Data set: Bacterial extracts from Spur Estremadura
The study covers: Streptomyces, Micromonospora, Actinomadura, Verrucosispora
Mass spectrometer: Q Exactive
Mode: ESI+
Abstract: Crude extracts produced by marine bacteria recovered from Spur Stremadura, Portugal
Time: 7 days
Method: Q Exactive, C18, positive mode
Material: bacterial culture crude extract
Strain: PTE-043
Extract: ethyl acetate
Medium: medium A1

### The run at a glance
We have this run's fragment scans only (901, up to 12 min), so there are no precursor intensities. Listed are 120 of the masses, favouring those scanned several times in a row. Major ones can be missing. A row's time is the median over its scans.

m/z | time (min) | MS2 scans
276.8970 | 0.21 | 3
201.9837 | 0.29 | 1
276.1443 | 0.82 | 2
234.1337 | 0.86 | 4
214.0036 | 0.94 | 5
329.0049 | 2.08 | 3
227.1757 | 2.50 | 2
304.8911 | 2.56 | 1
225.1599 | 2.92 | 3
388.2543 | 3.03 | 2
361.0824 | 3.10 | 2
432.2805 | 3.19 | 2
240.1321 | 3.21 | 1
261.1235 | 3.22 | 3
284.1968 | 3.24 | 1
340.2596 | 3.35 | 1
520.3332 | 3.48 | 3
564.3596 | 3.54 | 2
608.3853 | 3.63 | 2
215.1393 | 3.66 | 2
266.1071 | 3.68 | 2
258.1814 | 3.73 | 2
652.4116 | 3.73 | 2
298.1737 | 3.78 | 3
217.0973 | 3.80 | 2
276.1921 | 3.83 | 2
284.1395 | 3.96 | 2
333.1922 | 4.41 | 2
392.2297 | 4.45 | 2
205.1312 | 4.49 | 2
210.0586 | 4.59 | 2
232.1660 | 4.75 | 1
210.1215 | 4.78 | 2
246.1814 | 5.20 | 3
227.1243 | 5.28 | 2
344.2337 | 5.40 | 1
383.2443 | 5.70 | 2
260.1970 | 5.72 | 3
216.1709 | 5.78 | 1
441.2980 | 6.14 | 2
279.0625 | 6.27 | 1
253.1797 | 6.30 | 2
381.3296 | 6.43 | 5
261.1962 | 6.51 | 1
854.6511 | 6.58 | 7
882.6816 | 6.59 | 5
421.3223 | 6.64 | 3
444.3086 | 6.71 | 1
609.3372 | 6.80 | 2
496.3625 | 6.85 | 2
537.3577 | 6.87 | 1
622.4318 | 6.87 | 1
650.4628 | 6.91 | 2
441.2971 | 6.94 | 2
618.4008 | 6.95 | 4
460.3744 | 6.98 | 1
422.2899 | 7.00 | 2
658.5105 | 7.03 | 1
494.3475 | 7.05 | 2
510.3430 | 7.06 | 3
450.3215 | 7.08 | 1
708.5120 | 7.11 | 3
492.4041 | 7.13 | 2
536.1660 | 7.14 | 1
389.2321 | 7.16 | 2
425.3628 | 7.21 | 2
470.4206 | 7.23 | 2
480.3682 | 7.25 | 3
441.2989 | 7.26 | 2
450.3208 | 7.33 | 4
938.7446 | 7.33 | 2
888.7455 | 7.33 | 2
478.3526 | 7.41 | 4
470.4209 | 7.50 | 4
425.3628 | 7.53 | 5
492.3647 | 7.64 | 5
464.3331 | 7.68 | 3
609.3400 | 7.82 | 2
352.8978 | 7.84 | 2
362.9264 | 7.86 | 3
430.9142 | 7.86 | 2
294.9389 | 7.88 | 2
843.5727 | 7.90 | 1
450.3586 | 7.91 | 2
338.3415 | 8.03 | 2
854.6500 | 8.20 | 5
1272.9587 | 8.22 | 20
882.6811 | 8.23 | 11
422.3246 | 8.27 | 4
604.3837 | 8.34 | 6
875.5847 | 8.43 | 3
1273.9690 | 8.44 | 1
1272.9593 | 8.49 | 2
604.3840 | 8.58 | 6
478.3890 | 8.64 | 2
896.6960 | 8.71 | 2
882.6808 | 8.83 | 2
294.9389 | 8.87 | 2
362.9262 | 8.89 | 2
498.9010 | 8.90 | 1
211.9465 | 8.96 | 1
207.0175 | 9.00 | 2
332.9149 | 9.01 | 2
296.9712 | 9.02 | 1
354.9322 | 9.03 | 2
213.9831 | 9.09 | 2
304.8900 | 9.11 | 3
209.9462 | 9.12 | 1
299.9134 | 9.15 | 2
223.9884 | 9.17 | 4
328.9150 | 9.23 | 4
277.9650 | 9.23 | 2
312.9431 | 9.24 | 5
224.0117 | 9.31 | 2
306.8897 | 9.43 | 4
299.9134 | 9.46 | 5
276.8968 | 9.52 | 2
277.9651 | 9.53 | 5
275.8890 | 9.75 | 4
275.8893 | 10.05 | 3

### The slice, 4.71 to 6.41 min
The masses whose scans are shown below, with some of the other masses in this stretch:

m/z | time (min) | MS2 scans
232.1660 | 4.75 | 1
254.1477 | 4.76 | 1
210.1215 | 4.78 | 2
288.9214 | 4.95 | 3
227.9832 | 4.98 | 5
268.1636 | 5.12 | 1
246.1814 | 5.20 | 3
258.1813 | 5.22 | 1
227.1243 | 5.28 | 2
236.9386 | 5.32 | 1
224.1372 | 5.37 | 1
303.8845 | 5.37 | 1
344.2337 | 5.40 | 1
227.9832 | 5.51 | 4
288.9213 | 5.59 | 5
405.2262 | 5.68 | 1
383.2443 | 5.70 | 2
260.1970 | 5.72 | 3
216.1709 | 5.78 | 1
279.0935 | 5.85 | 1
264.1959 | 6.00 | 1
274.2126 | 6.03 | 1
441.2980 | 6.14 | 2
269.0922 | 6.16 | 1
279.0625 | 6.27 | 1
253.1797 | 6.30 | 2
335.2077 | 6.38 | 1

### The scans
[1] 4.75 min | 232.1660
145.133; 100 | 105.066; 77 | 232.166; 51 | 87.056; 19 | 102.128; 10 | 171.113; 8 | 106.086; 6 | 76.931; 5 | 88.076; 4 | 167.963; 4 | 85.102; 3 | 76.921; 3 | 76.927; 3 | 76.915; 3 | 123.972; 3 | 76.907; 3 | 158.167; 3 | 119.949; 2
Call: Formula candidates: C10H22N3O3+, score 0.56. Top candidate: [M+H]+ of C10H21N3O3. If C10H22N3O3+: peaks explained: 171.113 C8H15N2O2+, 145.133 C7H17N2O+, 106.086 C4H12NO2+, 105.066 C3H9N2O2+, 102.128 C6H16N+, 87.056 C3H7N2O+.

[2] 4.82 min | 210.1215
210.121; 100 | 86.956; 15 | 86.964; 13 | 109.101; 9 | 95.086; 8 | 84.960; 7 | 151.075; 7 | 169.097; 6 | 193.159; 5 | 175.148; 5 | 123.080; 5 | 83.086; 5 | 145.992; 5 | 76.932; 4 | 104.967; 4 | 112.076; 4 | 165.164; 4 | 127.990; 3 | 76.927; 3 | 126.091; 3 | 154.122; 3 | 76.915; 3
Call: Low-mass fragments fit 126.091 C7H12NO+, 112.076 C6H10NO+, 83.086 C6H11+.

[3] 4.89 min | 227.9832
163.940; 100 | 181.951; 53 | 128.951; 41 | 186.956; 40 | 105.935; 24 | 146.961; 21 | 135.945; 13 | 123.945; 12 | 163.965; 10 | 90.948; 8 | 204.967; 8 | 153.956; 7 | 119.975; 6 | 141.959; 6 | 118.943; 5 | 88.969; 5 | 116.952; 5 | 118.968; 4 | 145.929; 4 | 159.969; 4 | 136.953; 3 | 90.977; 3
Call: Reads as inorganic or metal-containing ion.

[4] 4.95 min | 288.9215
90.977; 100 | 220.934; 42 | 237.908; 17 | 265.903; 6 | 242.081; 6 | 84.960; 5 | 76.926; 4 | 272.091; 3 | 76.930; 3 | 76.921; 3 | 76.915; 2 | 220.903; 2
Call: Reads as inorganic or metal-containing ion.

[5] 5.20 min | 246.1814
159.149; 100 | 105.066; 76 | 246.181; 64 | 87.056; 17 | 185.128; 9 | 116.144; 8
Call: Formula only (level 4): C11H23N3O3, [M+H]+.
Peak assignments:
  246.181 C11H24N3O3+ precursor
  185.128 C9H17N2O2+ (loss of C2H7NO)
  159.149 C8H19N2O+ (loss of C3H5NO2)
  116.144 C7H18N+
  105.066 C3H9N2O2+
  87.056 C3H7N2O+

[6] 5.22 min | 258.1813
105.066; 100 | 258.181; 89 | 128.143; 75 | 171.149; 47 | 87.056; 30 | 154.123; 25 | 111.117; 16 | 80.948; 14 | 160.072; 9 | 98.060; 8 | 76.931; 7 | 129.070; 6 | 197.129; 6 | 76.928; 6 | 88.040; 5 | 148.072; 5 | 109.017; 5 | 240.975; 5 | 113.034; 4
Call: Formula candidates: C12H24N3O3+, score 0.79. Top candidate: [M+H]+ of C12H23N3O3. If C12H24N3O3+: peaks explained: 197.129 C10H17N2O2+, 171.149 C9H19N2O+, 160.072 C5H10N3O3+, 154.123 C9H16NO+, 148.072 C4H10N3O3+, 129.070 C10H9+, 128.143 C8H18N+, 111.117 C8H15+, 105.066 C3H9N2O2+, 98.060 C5H8NO+, 88.040 C3H6NO2+, 87.056 C3H7N2O+.

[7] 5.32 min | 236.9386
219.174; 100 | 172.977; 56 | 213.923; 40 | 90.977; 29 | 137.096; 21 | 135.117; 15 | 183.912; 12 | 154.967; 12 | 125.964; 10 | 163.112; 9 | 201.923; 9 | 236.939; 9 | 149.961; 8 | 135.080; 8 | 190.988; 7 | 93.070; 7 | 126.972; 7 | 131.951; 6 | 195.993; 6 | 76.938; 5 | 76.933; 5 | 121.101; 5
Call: Reads as inorganic or metal-containing ion.

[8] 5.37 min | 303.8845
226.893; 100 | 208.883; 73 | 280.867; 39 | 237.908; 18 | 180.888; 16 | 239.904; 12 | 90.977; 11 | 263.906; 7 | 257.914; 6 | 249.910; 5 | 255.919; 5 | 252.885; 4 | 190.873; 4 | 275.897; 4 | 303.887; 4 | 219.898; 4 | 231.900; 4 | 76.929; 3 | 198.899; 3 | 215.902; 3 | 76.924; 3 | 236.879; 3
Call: Reads as inorganic or metal-containing ion.

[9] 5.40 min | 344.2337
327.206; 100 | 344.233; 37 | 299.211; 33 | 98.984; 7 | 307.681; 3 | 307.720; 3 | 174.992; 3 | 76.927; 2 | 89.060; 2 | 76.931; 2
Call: Formula candidates: C20H30N3O2+, score 0.96. Top candidate: [M+H]+ of C20H29N3O2. If C20H30N3O2+: assigned ions: 327.206 C20H27N2O2+, 299.211 C19H27N2O+. Losses from the precursor: NH3 to 327.206, CH3NO to 299.211.

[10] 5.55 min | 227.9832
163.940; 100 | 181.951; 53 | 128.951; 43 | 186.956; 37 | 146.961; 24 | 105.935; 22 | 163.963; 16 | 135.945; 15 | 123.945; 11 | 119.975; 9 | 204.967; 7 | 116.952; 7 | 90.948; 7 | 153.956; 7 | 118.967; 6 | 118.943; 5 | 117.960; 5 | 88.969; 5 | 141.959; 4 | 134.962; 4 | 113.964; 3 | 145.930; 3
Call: Reads as inorganic or metal-containing ion.

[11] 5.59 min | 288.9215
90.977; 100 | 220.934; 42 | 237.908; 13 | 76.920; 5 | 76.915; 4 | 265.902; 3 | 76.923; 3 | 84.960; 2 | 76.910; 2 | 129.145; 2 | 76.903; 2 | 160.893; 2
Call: Reads as inorganic or metal-containing ion.

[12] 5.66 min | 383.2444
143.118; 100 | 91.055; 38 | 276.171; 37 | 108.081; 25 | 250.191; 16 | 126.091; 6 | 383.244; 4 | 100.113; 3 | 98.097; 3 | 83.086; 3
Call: [M+H]+ of C22H30N4O2, probably 1-benzyl-3-[6-(benzylcarbamoylamino)hexyl]urea, O=C(NCCCCCCNC(=O)NCc1ccccc1)NCc1ccccc1. Likely class: Benzene and substituted derivatives.
Possible structures for C22H30N4O2 [M+H]+ (probability):
  1-benzyl-3-[6-(benzylcarbamoylamino)hexyl]urea, O=C(NCCCCCCNC(=O)NCc1ccccc1)NCc1ccccc1: 0.74
  other: 0.26
Peak assignments:
  383.244 C22H31N4O2+ precursor
  276.171 C15H22N3O2+
  250.191 C14H24N3O+
  143.118 C7H15N2O+
  126.091 C7H12NO+
  108.081 C7H10N+
  91.055 C7H7+ benzyl/tropylium

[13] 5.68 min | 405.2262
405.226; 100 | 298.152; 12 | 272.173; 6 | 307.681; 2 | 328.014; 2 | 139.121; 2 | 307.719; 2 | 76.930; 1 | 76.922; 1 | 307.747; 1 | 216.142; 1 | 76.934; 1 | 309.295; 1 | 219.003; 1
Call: Comes out with scan 12, and together they fit one molecule, C22H30N4O2, as [M+H]+ there and [M+Na]+ here. Tentatively 1-benzyl-3-[6-(benzylcarbamoylamino)hexyl]urea, O=C(NCCCCCCNC(=O)NCc1ccccc1)NCc1ccccc1 (C22H30N4O2, [M+Na]+). Likely class: Benzene and substituted derivatives. This ion alone may not settle the call.
Peak assignments:
  405.226 C22H30N4NaO2+ precursor
  298.152 C15H21N3NaO2+
  272.173 C14H23N3NaO+
  139.121 C6H16N2Na+

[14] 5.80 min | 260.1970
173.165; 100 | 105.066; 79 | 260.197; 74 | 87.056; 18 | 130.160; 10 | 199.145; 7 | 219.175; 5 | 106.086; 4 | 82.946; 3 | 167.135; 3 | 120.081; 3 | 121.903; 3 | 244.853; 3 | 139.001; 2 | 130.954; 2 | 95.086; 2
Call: Formula candidates: C12H26N3O3+, score 0.77. Top candidate: [M+H]+ of C12H25N3O3. If C12H26N3O3+: assigned ions: 199.145 C10H19N2O2+, 173.165 C9H21N2O+, 130.160 C8H20N+, 106.086 C4H12NO2+, 105.066 C3H9N2O2+, 87.056 C3H7N2O+.

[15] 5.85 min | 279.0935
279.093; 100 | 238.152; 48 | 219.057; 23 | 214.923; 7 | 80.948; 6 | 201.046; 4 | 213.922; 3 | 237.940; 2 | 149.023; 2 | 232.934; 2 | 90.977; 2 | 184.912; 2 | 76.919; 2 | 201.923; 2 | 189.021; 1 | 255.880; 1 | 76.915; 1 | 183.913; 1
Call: Ion formula probably C18H16OP+. This scan alone may not settle the call.

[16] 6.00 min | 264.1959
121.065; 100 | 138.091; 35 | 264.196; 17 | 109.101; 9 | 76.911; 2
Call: C16H25NO2, seen as [M+H]+; assigned to N-[2-(4-hydroxyphenyl)ethyl]octanamide, CCCCCCCC(=O)NCCc1ccc(O)cc1. Likely class: Phenols.
Possible structures for C16H25NO2 [M+H]+ (probability):
  N-[2-(4-hydroxyphenyl)ethyl]octanamide, CCCCCCCC(=O)NCCc1ccc(O)cc1: 0.90
  other: 0.10
Peak assignments:
  264.196 C16H26NO2+ precursor
  138.091 C8H12NO+
  121.065 C8H9O+
  109.101 C8H13+

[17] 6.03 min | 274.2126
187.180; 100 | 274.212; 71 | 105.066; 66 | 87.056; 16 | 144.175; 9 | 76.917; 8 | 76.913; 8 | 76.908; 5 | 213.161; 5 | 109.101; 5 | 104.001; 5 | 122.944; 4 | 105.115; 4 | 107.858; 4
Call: Formula candidates: C13H28N3O3+, score 0.78. Top candidate: [M+H]+ of C13H27N3O3. If C13H28N3O3+: assigned ions: 213.161 C11H21N2O2+, 187.180 C10H23N2O+, 144.175 C9H22N+, 109.101 C8H13+, 105.066 C3H9N2O2+, 87.056 C3H7N2O+.

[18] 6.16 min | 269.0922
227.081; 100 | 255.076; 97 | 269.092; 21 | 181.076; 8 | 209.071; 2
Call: C15H13N2O3+; most likely C15H12N2O3 as [M+H]+. No structure assigned. Likely class: Harmala alkaloids.
Possible structures for C15H12N2O3 [M+H]+ (probability):
  COC(=O)c1cc2c([nH]c3ccccc32)c(C(C)=O)n1: 0.25
  COC(=O)c1cc2c([nH]c3ccccc32)c(C=CO)n1 (in silico): 0.05
  COC(=O)c1nc(C=O)c2[nH]c3ccccc3c2c1C: 0.05
  other: 0.65
Peak assignments:
  269.092 C15H13N2O3+ precursor
  255.076 C14H11N2O3+ (loss of CH2)
  227.081 C13H11N2O2+ (loss of C2H2O)
  181.076 C12H9N2+ (loss of C3H4O3)

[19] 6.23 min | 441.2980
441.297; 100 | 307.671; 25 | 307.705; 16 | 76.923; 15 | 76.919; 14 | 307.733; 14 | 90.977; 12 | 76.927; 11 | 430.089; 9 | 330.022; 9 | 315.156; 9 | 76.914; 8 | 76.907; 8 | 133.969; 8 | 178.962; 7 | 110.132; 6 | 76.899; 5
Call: Ion formula probably C26H42NaO4+. This scan alone may not settle the call. Much of the strong signal is not assigned to this ion.

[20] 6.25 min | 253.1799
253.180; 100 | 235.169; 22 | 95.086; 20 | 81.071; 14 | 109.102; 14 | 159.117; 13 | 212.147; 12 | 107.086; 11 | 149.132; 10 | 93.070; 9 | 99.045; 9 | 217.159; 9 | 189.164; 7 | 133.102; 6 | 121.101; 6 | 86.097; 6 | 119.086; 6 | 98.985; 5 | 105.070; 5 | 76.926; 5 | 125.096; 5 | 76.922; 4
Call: Losses from the precursor: H2O to 235.169, 2 H2O to 217.159, CH2O2 + H2O to 189.164. Low-mass fragments fit 149.132 C11H17+, 133.102 C10H13+, 125.096 C8H13O+, 121.101 C9H13+, 119.086 C9H11+, 109.102 C8H13+, 107.086 C8H11+, 105.070 C8H9+, 99.045 C5H7O2+, 95.086 C7H11+, 93.070 C7H9+, 86.097 C5H12N+, 81.071 C6H9+. Often a marker: 86.097 (leucine or isoleucine immonium); isomers are possible.

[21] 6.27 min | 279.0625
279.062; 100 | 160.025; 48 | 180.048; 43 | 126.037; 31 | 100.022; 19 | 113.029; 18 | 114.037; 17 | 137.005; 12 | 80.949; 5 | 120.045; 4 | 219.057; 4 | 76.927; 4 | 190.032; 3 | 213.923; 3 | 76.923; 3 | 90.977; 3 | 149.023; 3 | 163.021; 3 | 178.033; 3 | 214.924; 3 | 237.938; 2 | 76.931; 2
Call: Ion formula probably C13H15N2OS2+.
Peak assignments:
  279.062 C13H15N2OS2+ precursor
  190.032 C10H8NOS+ (loss of C3H7NS)
  180.048 C9H10NOS+ (loss of C4H5NS)
  178.033 C9H8NOS+
  163.021 C9H7OS+
  160.025 C6H10NS2+
  137.005 C7H5OS+
  126.037 C6H8NS+
  120.045 C7H6NO+
  114.037 C5H8NS+
  100.022 C4H6NS+

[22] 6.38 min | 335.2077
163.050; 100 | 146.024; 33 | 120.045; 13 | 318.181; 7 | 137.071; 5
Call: Ion formula probably C17H27N4O3+. Likely class: Benzene and substituted derivatives.
Peak assignments:
  318.181 C17H24N3O3+ (loss of NH3)
  163.050 C8H7N2O2+
  137.071 C7H9N2O+
  120.045 C7H6NO+

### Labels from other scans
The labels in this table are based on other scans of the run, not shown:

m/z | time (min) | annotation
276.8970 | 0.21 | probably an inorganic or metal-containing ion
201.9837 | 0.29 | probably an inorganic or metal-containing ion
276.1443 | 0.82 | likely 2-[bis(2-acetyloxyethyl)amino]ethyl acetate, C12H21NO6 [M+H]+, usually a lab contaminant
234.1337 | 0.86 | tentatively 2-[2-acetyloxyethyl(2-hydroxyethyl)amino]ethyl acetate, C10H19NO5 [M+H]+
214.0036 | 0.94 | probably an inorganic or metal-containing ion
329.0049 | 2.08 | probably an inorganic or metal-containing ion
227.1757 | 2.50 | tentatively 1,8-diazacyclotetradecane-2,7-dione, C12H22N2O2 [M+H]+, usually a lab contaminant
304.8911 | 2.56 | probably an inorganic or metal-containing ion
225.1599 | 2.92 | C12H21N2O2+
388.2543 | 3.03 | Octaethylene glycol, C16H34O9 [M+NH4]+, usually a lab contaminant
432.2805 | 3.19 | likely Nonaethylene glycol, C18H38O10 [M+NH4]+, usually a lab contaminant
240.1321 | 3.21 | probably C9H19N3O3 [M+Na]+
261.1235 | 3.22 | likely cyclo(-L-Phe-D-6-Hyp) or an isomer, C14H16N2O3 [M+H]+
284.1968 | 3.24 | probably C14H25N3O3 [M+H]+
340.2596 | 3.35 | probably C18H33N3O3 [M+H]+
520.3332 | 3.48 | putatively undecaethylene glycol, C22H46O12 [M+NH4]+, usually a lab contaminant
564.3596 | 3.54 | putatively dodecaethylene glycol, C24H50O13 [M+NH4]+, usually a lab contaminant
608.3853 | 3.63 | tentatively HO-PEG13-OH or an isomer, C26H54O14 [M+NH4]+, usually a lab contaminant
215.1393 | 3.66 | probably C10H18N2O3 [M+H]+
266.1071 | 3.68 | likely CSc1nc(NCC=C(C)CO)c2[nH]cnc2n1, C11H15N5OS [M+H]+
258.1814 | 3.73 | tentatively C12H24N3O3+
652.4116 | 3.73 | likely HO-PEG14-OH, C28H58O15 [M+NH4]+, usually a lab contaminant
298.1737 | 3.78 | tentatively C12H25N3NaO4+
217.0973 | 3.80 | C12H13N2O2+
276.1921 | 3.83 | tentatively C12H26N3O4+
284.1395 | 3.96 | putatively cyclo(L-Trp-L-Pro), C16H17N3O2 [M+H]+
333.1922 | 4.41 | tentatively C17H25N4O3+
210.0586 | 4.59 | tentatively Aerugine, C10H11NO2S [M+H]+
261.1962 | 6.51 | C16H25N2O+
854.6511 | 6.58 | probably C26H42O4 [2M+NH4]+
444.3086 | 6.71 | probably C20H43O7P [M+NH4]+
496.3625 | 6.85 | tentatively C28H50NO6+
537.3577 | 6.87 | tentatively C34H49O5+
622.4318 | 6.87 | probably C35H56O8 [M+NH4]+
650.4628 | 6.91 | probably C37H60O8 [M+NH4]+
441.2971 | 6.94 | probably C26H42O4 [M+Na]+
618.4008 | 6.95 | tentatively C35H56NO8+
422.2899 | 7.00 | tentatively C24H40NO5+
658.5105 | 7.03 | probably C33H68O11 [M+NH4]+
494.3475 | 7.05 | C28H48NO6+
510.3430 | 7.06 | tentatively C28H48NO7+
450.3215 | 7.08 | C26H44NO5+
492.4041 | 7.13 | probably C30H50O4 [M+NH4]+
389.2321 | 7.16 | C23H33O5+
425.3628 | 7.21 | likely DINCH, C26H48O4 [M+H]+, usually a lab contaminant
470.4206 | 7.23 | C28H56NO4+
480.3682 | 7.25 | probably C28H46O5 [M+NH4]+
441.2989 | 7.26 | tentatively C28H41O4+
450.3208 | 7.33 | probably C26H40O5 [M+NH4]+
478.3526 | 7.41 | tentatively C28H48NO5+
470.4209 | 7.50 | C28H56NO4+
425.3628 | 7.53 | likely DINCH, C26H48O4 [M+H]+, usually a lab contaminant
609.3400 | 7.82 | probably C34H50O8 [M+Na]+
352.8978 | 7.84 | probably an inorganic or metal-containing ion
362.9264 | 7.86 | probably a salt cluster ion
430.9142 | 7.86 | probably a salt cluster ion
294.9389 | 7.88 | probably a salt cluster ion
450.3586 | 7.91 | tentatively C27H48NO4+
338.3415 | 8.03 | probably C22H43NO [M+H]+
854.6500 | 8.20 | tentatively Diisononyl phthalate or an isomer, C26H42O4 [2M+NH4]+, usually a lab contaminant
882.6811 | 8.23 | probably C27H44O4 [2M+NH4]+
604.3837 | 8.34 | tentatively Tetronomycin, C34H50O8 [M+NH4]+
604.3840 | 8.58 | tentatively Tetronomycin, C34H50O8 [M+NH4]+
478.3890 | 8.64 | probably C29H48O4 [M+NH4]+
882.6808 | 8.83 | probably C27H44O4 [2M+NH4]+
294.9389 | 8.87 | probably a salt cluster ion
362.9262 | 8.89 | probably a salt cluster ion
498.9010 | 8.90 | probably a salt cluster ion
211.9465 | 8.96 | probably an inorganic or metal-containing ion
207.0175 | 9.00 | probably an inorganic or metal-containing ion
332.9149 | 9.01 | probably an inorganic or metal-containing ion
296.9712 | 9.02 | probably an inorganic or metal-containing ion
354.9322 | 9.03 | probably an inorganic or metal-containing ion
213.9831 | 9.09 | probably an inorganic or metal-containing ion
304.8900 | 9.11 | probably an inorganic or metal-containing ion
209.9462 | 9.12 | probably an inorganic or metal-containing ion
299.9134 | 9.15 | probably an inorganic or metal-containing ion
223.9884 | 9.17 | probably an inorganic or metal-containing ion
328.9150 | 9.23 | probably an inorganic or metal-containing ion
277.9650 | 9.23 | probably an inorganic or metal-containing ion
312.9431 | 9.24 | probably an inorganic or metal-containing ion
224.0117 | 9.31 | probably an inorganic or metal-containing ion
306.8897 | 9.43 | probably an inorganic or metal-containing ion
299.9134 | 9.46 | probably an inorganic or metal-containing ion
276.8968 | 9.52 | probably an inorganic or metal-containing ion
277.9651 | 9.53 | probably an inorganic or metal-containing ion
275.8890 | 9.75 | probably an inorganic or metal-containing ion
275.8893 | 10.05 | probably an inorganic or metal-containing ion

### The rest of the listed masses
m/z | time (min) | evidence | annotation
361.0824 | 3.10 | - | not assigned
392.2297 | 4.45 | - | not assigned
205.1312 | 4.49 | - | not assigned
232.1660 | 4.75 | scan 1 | not assigned
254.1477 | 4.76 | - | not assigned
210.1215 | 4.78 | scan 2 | not assigned
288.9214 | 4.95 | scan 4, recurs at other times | probably an inorganic or metal-containing ion (perhaps background, or a peak's tail)
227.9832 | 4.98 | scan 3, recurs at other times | probably an inorganic or metal-containing ion (perhaps background, or a peak's tail)
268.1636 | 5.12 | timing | probably [M+Na]+ of the molecule that gives 246.1814 (C11H23N3O3)
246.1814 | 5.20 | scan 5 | probably C11H23N3O3 [M+H]+
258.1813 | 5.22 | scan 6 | not assigned
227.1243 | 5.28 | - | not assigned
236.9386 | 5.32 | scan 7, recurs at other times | probably an inorganic or metal-containing ion (perhaps background, or a peak's tail)
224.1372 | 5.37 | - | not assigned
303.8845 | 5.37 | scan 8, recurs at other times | probably an inorganic or metal-containing ion (perhaps background, or a peak's tail)
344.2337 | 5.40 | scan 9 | not assigned
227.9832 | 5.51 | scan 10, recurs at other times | probably an inorganic or metal-containing ion (perhaps background, or a peak's tail)
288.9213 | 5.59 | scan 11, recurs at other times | probably an inorganic or metal-containing ion (perhaps background, or a peak's tail)
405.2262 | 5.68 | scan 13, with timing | probably [M+Na]+ of the molecule that gives 383.2443 (C22H30N4O2), usually a lab contaminant
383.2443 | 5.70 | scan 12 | likely 1-benzyl-3-[6-(benzylcarbamoylamino)hexyl]urea, C22H30N4O2 [M+H]+, usually a lab contaminant
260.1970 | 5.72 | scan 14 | not assigned
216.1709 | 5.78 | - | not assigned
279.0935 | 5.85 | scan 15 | tentatively C18H16OP+
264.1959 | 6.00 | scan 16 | N-[2-(4-hydroxyphenyl)ethyl]octanamide, C16H25NO2 [M+H]+
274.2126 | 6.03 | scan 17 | not assigned
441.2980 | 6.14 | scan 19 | tentatively C26H42NaO4+ (the spectrum may be mixed)
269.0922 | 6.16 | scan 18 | probably C15H12N2O3 [M+H]+
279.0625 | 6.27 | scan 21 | tentatively C13H15N2OS2+
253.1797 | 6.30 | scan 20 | not assigned
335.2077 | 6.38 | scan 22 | tentatively C17H27N4O3+
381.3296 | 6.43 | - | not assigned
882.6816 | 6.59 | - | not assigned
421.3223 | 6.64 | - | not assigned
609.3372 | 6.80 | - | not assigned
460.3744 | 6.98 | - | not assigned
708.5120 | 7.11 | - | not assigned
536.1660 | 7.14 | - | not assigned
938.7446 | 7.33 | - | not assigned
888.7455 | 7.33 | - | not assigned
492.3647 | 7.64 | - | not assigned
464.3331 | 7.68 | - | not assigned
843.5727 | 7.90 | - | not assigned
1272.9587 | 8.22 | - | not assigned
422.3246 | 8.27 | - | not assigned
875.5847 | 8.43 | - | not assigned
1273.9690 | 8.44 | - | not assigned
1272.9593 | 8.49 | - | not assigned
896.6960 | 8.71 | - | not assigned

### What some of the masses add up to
- At 5.20 min, 2 masses probably come from one molecule, C11H23N3O3: 246.1814 [M+H]+ and 268.1636 [M+Na]+.
- At 5.70 min, 2 masses probably come from one molecule, likely 1-benzyl-3-[6-(benzylcarbamoylamino)hexyl]urea (C22H30N4O2), usually a lab contaminant: 383.2443 [M+H]+ and 405.2262 [M+Na]+.